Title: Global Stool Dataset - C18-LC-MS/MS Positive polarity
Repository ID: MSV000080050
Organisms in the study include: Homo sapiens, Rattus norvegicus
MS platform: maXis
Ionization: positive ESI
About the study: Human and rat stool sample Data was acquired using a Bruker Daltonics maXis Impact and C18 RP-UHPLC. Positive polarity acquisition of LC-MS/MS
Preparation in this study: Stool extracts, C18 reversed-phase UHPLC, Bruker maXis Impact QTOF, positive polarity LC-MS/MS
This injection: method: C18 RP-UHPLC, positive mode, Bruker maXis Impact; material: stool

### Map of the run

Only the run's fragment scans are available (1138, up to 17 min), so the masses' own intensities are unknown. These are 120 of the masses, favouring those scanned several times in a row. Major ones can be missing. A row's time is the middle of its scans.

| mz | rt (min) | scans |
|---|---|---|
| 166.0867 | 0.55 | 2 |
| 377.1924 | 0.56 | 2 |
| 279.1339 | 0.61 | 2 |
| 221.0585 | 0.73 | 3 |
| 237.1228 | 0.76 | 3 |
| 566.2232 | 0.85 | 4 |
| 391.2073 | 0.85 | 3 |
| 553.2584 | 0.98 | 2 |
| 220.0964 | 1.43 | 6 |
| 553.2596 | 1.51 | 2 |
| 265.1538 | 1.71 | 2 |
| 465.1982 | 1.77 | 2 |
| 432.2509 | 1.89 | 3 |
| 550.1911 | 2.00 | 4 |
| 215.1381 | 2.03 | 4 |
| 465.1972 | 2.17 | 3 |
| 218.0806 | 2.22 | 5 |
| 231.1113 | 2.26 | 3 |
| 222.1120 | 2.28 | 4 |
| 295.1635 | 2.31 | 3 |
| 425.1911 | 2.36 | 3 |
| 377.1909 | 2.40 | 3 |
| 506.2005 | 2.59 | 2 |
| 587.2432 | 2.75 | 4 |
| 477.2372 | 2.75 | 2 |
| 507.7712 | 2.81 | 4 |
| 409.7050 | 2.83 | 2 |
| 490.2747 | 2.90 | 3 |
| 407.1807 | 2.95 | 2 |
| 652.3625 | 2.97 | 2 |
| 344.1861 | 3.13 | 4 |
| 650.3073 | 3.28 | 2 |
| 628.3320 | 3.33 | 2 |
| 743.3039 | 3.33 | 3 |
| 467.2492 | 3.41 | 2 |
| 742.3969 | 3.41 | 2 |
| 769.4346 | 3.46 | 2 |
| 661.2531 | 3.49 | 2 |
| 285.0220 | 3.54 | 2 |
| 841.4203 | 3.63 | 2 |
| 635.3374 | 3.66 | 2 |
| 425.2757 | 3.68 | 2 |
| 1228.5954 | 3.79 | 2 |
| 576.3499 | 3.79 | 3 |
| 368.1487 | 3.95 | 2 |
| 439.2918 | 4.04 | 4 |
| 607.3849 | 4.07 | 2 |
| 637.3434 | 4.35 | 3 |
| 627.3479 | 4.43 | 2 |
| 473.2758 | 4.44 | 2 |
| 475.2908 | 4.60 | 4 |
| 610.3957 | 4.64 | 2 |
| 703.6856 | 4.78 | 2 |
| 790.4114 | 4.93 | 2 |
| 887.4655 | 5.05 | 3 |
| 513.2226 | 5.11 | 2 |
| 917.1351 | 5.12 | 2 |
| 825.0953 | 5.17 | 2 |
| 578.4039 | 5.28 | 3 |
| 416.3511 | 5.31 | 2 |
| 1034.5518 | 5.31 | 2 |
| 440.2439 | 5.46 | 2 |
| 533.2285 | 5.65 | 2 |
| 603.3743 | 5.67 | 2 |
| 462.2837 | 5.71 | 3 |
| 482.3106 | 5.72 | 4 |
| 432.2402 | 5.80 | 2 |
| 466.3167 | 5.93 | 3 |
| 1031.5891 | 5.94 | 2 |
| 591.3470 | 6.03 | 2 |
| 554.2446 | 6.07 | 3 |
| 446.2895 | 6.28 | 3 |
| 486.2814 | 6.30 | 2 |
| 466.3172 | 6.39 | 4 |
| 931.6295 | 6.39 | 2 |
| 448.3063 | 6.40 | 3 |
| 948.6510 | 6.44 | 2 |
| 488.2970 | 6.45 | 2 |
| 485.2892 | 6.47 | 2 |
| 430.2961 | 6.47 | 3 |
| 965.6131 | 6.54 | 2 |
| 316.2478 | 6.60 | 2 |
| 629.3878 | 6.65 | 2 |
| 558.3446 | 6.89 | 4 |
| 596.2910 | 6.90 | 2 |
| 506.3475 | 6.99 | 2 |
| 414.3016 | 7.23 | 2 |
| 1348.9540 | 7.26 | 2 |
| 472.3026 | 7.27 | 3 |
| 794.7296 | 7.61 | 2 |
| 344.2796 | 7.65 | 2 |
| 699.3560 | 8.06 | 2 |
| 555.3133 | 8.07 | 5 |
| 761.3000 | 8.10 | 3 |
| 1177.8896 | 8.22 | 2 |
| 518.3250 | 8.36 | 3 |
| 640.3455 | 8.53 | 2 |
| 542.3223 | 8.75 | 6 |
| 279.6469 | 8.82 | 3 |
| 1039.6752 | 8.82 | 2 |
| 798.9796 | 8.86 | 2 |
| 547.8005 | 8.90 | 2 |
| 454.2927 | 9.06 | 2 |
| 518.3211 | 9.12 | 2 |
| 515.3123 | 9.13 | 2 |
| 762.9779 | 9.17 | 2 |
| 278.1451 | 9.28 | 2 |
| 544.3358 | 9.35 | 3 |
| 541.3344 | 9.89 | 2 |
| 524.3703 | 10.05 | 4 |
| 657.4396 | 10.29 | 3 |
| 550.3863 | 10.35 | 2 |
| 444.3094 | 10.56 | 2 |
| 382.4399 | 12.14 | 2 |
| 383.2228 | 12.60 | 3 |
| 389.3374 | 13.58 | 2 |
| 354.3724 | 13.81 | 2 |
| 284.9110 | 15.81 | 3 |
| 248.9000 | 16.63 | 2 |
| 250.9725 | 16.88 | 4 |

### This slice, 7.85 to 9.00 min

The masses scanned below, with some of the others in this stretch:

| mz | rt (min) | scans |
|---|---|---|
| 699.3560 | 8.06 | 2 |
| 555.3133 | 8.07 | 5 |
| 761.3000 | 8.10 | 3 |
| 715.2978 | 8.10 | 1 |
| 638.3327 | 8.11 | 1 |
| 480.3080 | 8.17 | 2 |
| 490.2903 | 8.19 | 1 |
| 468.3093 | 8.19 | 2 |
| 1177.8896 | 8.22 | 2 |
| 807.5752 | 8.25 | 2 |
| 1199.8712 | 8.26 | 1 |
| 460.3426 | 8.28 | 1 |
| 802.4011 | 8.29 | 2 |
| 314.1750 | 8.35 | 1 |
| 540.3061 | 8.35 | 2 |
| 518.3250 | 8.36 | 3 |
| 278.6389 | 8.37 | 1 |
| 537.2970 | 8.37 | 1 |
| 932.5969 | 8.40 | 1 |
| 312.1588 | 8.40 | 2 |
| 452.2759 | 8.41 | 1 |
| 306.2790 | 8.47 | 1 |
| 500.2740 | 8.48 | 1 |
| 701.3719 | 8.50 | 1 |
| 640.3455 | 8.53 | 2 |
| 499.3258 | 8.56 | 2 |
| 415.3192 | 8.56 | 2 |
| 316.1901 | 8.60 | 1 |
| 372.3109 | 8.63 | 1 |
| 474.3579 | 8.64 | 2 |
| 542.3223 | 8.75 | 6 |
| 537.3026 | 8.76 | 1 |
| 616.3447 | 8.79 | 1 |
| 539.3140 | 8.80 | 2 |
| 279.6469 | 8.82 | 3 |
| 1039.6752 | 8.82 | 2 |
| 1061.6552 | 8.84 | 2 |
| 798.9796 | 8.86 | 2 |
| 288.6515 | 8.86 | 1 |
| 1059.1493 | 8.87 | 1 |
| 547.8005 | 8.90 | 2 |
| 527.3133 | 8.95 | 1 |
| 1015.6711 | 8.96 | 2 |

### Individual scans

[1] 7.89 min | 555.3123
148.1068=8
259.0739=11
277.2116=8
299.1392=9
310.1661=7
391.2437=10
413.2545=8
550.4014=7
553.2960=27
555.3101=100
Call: Small ions: 148.1068 C5H14N3O2+.

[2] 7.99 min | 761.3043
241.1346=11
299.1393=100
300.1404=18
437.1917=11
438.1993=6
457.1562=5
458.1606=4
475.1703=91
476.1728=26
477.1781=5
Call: Best ion formula, uncertain: C39H45N4O12+.
Annotated peaks: 475.1703 = C23H27N2O9+ | 458.1606 = C27H24NO6+ | 299.1393 = C17H19N2O3+ | 241.1346 = C15H17N2O+

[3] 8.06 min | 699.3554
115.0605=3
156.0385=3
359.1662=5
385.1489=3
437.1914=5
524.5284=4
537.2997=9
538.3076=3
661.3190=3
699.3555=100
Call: Losses from the precursor: C6H10O5 to 537.2997.

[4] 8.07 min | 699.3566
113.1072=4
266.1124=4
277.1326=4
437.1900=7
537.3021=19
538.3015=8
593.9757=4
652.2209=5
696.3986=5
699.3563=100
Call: Losses from the precursor: C6H10O5 to 537.3021. Small ions: 113.1072 C6H13N2+.

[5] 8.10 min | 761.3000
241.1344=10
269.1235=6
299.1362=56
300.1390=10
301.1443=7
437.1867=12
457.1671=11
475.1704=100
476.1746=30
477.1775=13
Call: Ion C39H45N4O12+, likely [M+H]+ of C39H44N4O12; structure open. Likely class: Tetrapyrroles and derivatives.
Possible structures for C39H44N4O12 [M+H]+ (probability): Bilirubin glucuronide, C=CC1=C(C)C(=Cc2[nH]c(Cc3[nH]c(C=C4NC(=O)C(C)=C4C=C)c(C)c3CCC(=O)O)c(CCC(=O)OC3OC(C(=O)O)C(O)C(O)C3O)c2C)NC1=O, p=0.22 | mono(glucosyluronic acid)bilirubin, C=CC1=C(C)C(=Cc2[nH]c(Cc3[nH]c(C=C4NC(=O)C(C)=C4C=C)c(C)c3CCC(=O)OC3OC(C(=O)O)C(O)C(O)C3O)c(CCC(=O)O)c2C)NC1=O, p=0.13 | C=CC1=C(C)C(=Cc2[nH]c(Cc3[nH]c(C=C4NC(=O)C(C)=C4C=C)c(C)c3CCC(=O)O)c(CCC(=O)OC3C(O)OC(C(=O)O)C(O)C3O)c2C)NC1=O, p=0.12 | C=CC1=C(C)C(=Cc2[nH]c(Cc3[nH]c(C=C4NC(=O)C(C)=C4C=C)c(C)c3CCC(=O)OC3C(O)C(O)OC(C(=O)O)C3O)c(CCC(=O)O)c2C)NC1=O, p=0.04 | C=CC1=C(C)C(=Cc2[nH]c(Cc3[nH]c(C=C4NC(=O)C(C)=C4C=C)c(C)c3CCC(=O)O)c(CCC(=O)OC3C(O)C(O)OC(C(=O)O)C3O)c2C)NC1=O, p=0.03 | not listed, p=0.46
Annotated peaks: 475.1704 = C23H27N2O9+ | 457.1671 = C21H29O11+ | 241.1344 = C15H17N2O+

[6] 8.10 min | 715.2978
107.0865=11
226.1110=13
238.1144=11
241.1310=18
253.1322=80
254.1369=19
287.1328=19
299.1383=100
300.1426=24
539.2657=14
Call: Losses from the precursor: C6H8O6 to 539.2657. Small ions: 107.0865 C8H11+.

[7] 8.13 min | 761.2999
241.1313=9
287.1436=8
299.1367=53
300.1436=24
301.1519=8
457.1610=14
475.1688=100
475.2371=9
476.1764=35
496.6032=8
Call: Best ion formula, uncertain: C39H45N4O12+.
Possible structures for C39H44N4O12 [M+H]+ (probability): Bilirubin glucuronide, C=CC1=C(C)C(=Cc2[nH]c(Cc3[nH]c(C=C4NC(=O)C(C)=C4C=C)c(C)c3CCC(=O)O)c(CCC(=O)OC3OC(C(=O)O)C(O)C(O)C3O)c2C)NC1=O, p=0.15 | mono(glucosyluronic acid)bilirubin, C=CC1=C(C)C(=Cc2[nH]c(Cc3[nH]c(C=C4NC(=O)C(C)=C4C=C)c(C)c3CCC(=O)OC3OC(C(=O)O)C(O)C(O)C3O)c(CCC(=O)O)c2C)NC1=O, p=0.08 | C=CC1=C(C)C(=CC2=NC(Cc3[nH]c(C=C4NC(=O)C(C)=C4C=C)c(C)c3CCC(=O)OC3OC(C(=O)O)C(O)C(O)C3O)C(CCC(=O)O)=C2C)NC1=O, p=0.05 | C=CC1=C(C)C(=Cc2[nH]c(Cc3[nH]c(C=C4NC(=O)C(C)=C4C=C)c(C)c3CCC(=O)O)c(CCC(=O)OC3C(O)OC(C(=O)O)C(O)C3O)c2C)NC1=O, p=0.04 | not listed, p=0.68
Annotated peaks: 476.1764 = C20H30NO12+ | 300.1436 = C14H22NO6+ | 299.1367 = C17H19N2O3+ | 241.1313 = C15H17N2O+

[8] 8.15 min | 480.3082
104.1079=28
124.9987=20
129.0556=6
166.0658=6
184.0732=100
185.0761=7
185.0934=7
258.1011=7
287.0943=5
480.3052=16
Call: lysophosphatidylcholine; LPC 15:1; C23H46NO7P; [M+H]+.
Annotated peaks: 480.3052 = C23H47NO7P+ precursor | 185.0934 = C6H18O4P+ | 184.0732 = C5H15NO4P+ | 166.0658 = C12H8N+ | 124.9987 = C2H6O4P+ | 104.1079 = C5H14NO+

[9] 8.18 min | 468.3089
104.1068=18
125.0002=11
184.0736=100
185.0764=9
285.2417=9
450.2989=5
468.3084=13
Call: Lipid: LPC 14:0 (C22H46NO7P, [M+H]+).
Annotated peaks: 468.3084 = C22H47NO7P+ precursor | 450.2989 = C22H45NO6P+ (H2O lost) | 285.2417 = C17H33O3+ | 184.0736 = C5H15NO4P+ | 125.0002 = C2H6O4P+ | 104.1068 = C5H14NO+

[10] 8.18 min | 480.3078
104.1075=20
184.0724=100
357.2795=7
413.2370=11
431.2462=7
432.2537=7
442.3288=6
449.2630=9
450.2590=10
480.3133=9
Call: lysophosphatidylcholine; LPC 15:1; C23H46NO7P; [M+H]+.
Annotated peaks: 450.2590 = C21H41NO7P+ (C2H6 lost) | 449.2630 = C22H42O7P+ (CH5N lost) | 184.0724 = C5H15NO4P+ | 104.1075 = C5H14NO+

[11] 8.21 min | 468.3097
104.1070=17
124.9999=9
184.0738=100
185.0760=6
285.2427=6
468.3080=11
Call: Fragments are those of a lysophosphatidylcholine. Mass fits LPC 14:0, C22H46NO7P, as [M+H]+.
Annotated peaks: 468.3080 = C22H47NO7P+ precursor | 285.2427 = C17H33O3+ | 184.0738 = C5H15NO4P+ | 124.9999 = C2H6O4P+ | 104.1070 = C5H14NO+

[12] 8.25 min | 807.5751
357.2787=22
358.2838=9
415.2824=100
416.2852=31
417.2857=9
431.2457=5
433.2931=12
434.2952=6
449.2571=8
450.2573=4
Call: Composition C48H80NaO8+; not identified further.
Annotated peaks: 357.2787 = C24H37O2+

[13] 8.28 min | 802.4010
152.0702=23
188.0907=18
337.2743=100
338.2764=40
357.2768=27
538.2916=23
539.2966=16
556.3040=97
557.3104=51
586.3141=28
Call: No confident match or formula.

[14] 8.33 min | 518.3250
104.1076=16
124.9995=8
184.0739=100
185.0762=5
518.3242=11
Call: [M+H]+ of LPC 18:3, C26H48NO7P (rule-based lipid annotation).
Annotated peaks: 518.3242 = C26H49NO7P+ precursor | 184.0739 = C5H15NO4P+ | 124.9995 = C2H6O4P+ | 104.1076 = C5H14NO+

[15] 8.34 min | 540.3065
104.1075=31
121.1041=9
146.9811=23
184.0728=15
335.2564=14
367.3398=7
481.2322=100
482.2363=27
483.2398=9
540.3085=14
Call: Comes out with scan 14, and together they fit one molecule, C26H48NO7P, as [M+H]+ there and [M+Na]+ here. Tentatively the lipid LPC 18:3 (C26H48NO7P, [M+Na]+).
Annotated peaks: 540.3085 = C26H48NNaO7P+ precursor | 481.2322 = C23H39NaO7P+ (C3H9N lost) | 146.9811 = C2H5NaO4P+ | 104.1075 = C5H14NO+

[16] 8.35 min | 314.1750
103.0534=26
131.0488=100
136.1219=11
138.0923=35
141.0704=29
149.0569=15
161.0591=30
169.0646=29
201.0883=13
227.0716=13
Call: Composition C19H24NO3+; not identified further.
Annotated peaks: 169.0646 = C12H9O+ | 161.0591 = C10H9O2+ | 141.0704 = C11H9+ | 131.0488 = C9H7O+ | 103.0534 = C8H7+

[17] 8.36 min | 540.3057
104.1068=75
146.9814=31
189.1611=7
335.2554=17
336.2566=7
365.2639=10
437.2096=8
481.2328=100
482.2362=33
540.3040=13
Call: Comes out with scan 14, and together they fit one molecule, C26H48NO7P, as [M+H]+ there and [M+Na]+ here. The ion is then C26H48NNaO7P+.
Annotated peaks: 540.3040 = C26H48NNaO7P+ precursor | 481.2328 = C23H39NaO7P+ (C3H9N lost) | 365.2639 = C20H38NaO4+ | 146.9814 = C2H5NaO4P+ | 104.1068 = C5H14NO+

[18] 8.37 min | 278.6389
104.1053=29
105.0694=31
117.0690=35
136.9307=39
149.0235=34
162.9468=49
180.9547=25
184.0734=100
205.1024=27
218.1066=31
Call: Not annotated.

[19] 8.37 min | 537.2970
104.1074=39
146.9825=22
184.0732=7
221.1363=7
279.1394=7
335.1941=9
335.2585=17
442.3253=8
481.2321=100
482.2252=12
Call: Losses from the precursor: C4H8 to 481.2321. Small ions: 104.1074 C5H14NO+.

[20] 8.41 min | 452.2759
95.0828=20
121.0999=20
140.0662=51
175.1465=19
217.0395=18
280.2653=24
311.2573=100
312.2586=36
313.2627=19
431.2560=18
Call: Level 3: LPE 16:1 | C21H42NO7P | [M+H]+.
Annotated peaks: 311.2573 = C19H35O3+ | 175.1465 = C13H19+ | 121.0999 = C9H13+

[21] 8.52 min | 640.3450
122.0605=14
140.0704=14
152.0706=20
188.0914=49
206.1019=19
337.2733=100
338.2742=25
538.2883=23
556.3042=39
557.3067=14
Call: Ion C29H55NO12P+, likely [M+H]+ of C29H54NO12P; structure open.
Possible structures for C29H54NO12P [M+H]+ (probability): CCCCCC=CCC=CCCCCCCCC(=O)OCC(O)COP(=O)(O)OCCNCC1(O)OCC(O)C(O)C1O, p=0.44 | CCCCCC=CCC=CCCCCCCCC(=O)OC(CO)COP(=O)(O)OCCNCC1(O)OCC(O)C(O)C1O, p=0.27 | Hexosyl LPE 18:2, CCCCCC=CCC=CCCCCCCCC(=O)OC(CO)COP(=O)(O)OCCNC1OC(CO)C(O)C(O)C1O, p=0.06 | not listed, p=0.23
Annotated peaks: 556.3042 = C28H47NO8P+ | 337.2733 = C21H37O3+ | 206.1019 = C8H16NO5+ | 188.0914 = C8H14NO4+ | 152.0706 = C8H10NO2+ | 140.0704 = C7H10NO2+ | 122.0605 = C7H8NO+

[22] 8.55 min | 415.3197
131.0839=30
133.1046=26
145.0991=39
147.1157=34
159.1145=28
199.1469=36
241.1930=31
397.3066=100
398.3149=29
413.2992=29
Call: Composition C27H43O3+; not identified further. Some main peaks are unassigned, so the spectrum may be mixed.

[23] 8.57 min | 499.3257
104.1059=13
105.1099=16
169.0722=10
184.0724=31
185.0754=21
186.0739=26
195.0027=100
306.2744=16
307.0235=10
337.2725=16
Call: Losses from the precursor: C6H10O5 to 337.2725. Small ions: 104.1059 C5H14NO+.

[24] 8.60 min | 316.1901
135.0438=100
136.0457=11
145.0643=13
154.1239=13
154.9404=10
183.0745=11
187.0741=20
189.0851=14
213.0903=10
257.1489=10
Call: Composition C19H26NO3+; not identified further.
Annotated peaks: 213.0903 = C14H13O2+ | 187.0741 = C12H11O2+ | 145.0643 = C10H9O+ | 135.0438 = C8H7O2+

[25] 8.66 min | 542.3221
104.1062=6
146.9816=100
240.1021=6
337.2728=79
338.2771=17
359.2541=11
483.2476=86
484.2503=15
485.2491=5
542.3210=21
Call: Ion C26H50NNaO7P+, likely [M+Na]+ of C26H50NO7P; structure open. Likely class: Glycerophospholipids.
Annotated peaks: 542.3210 = C26H50NNaO7P+ precursor | 483.2476 = C23H41NaO7P+ (C3H9N lost) | 359.2541 = C21H36NaO3+ | 240.1021 = C15H14NO2+ | 146.9816 = C2H5NaO4P+ | 104.1062 = C5H14NO+

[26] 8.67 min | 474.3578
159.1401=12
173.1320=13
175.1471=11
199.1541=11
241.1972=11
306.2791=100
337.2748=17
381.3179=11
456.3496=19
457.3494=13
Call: Composition C29H48NO4+; not identified further.
Annotated peaks: 456.3496 = C29H46NO3+ (H2O lost) | 337.2748 = C21H37O3+ | 306.2791 = C20H36NO+ | 175.1471 = C13H19+ | 173.1320 = C13H17+

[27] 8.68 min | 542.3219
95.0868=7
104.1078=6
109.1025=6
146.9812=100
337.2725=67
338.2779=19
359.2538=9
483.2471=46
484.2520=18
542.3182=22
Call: Ion C26H50NNaO7P+, likely [M+Na]+ of C26H50NO7P; structure open. Likely class: Glycerophospholipids.
Annotated peaks: 542.3182 = C26H50NNaO7P+ precursor | 483.2471 = C23H41NaO7P+ (C3H9N lost) | 359.2538 = C21H36NaO3+ | 146.9812 = C2H5NaO4P+ | 104.1078 = C5H14NO+

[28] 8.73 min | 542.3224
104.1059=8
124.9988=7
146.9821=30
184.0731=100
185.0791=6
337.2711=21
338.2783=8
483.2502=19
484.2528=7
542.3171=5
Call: Best ion formula, uncertain: C26H50NNaO7P+.
Annotated peaks: 542.3171 = C26H50NNaO7P+ precursor | 483.2502 = C23H41NaO7P+ (C3H9N lost) | 146.9821 = C2H5NaO4P+ | 104.1059 = C5H14NO+

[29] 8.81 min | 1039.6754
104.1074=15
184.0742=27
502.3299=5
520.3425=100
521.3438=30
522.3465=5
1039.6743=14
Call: Appears at about the same time as scan 25, and the two masses fit one molecule, C26H50NO7P, as [M+Na]+ there and [2M+H]+ here. That would make the ion C52H101N2O14P2+.

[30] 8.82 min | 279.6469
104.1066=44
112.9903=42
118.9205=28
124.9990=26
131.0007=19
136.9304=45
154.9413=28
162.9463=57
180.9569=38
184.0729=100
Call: No annotation.

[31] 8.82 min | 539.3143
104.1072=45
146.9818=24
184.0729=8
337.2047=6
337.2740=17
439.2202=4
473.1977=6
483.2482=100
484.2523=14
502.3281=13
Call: Losses from the precursor: C4H8 to 483.2482. Small ions: 104.1072 C5H14NO+.

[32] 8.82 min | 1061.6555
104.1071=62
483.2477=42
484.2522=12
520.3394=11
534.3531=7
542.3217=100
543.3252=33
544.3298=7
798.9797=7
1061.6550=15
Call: Best ion formula, uncertain: C52H100N2NaO14P2+. Some main peaks are unassigned, so the spectrum may be mixed.

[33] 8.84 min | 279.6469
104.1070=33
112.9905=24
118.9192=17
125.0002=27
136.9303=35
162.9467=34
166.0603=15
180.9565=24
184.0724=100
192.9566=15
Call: No annotation.

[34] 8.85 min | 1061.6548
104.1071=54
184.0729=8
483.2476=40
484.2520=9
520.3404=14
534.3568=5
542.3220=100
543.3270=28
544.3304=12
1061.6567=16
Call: Best ion formula, uncertain: C52H100N2NaO14P2+. Some main peaks are unassigned, so the spectrum may be mixed.

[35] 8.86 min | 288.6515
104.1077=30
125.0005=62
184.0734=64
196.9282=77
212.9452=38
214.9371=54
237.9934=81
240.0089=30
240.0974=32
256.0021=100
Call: No confident match or formula.

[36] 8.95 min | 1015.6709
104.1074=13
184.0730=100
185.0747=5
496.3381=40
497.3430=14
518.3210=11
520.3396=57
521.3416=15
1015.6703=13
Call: Tentatively the lipid LPC 17:1 (C25H50NO7P, [2M+H]+). Another ion of the same compound would help confirm this.
Annotated peaks: 1015.6703 = C50H101N2O14P2+ precursor | 518.3210 = C26H49NO7P+ | 184.0730 = C5H15NO4P+ | 104.1074 = C5H14NO+

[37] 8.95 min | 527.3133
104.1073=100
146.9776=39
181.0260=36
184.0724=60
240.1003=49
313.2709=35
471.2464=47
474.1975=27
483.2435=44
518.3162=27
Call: Small ions: 104.1073 C5H14NO+.

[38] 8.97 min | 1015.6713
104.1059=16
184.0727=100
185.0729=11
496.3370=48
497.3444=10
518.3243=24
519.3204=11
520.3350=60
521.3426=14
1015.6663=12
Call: Tentatively the lipid LPC 17:1 (C25H50NO7P, [2M+H]+). Another ion of the same compound would help confirm this.
Annotated peaks: 1015.6663 = C50H101N2O14P2+ precursor | 496.3370 = C24H51NO7P+ | 184.0727 = C5H15NO4P+ | 104.1059 = C5H14NO+

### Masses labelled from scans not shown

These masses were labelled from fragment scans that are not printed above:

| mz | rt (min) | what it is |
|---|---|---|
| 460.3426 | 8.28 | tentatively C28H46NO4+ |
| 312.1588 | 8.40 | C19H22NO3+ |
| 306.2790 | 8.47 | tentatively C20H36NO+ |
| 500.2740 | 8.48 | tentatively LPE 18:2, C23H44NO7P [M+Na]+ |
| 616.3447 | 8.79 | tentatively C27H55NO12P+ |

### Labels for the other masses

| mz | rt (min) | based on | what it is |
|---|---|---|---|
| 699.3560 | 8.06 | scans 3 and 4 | unassigned |
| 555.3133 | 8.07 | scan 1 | unassigned |
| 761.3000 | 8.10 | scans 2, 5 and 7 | probably C39H44N4O12 [M+H]+ |
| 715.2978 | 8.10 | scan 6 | unassigned |
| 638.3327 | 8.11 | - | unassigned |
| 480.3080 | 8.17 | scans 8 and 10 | LPC 15:1, C23H46NO7P [M+H]+ |
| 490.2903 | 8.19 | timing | probably [M+Na]+ of the molecule that gives 468.3093 (LPC 14:0) |
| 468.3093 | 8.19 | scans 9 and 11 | LPC 14:0, C22H46NO7P [M+H]+ |
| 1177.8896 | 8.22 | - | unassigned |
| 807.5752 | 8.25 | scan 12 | C48H80NaO8+ |
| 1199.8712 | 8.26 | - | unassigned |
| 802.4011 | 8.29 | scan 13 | unassigned |
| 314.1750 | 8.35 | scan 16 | C19H24NO3+ |
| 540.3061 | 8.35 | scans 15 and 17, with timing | probably [M+Na]+ of the molecule that gives 518.3250 (LPC 18:3) |
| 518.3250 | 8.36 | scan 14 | LPC 18:3, C26H48NO7P [M+H]+ |
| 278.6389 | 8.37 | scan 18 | unassigned |
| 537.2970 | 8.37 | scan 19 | unassigned |
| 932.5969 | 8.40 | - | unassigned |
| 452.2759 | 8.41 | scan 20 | LPE 16:1, C21H42NO7P [M+H]+ |
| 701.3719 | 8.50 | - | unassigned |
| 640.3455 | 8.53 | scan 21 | probably C29H54NO12P [M+H]+ |
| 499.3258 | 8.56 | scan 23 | unassigned |
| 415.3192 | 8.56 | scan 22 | probably C27H43O3+ (the spectrum may be mixed) |
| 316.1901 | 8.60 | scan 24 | C19H26NO3+ |
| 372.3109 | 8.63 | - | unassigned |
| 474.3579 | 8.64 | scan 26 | C29H48NO4+ |
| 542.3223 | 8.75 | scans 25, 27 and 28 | probably C26H50NO7P [M+Na]+ |
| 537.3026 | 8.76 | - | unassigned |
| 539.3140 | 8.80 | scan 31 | unassigned |
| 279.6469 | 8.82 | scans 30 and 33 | unassigned |
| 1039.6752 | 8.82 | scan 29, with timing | probably [2M+H]+ of the molecule that gives 542.3223 (C26H50NO7P) |
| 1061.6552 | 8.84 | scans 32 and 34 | tentatively C52H100N2NaO14P2+ (the spectrum may be mixed) |
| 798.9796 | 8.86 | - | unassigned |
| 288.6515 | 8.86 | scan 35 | unassigned |
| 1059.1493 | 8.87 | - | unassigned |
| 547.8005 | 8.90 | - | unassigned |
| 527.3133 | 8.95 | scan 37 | unassigned |
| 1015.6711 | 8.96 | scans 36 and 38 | tentatively LPC 17:1, C25H50NO7P [2M+H]+ |

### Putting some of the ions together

- At 8.19 min, 2 masses probably come from one molecule, LPC 14:0 (C22H46NO7P): 468.3093 [M+H]+ and 490.2903 [M+Na]+.
- At 8.36 min, 2 masses probably come from one molecule, LPC 18:3 (C26H48NO7P): 518.3250 [M+H]+ and 540.3061 [M+Na]+.
- At 8.75 min, 2 masses probably come from one molecule, C26H50NO7P: 542.3223 [M+Na]+ and 1039.6752 [2M+H]+.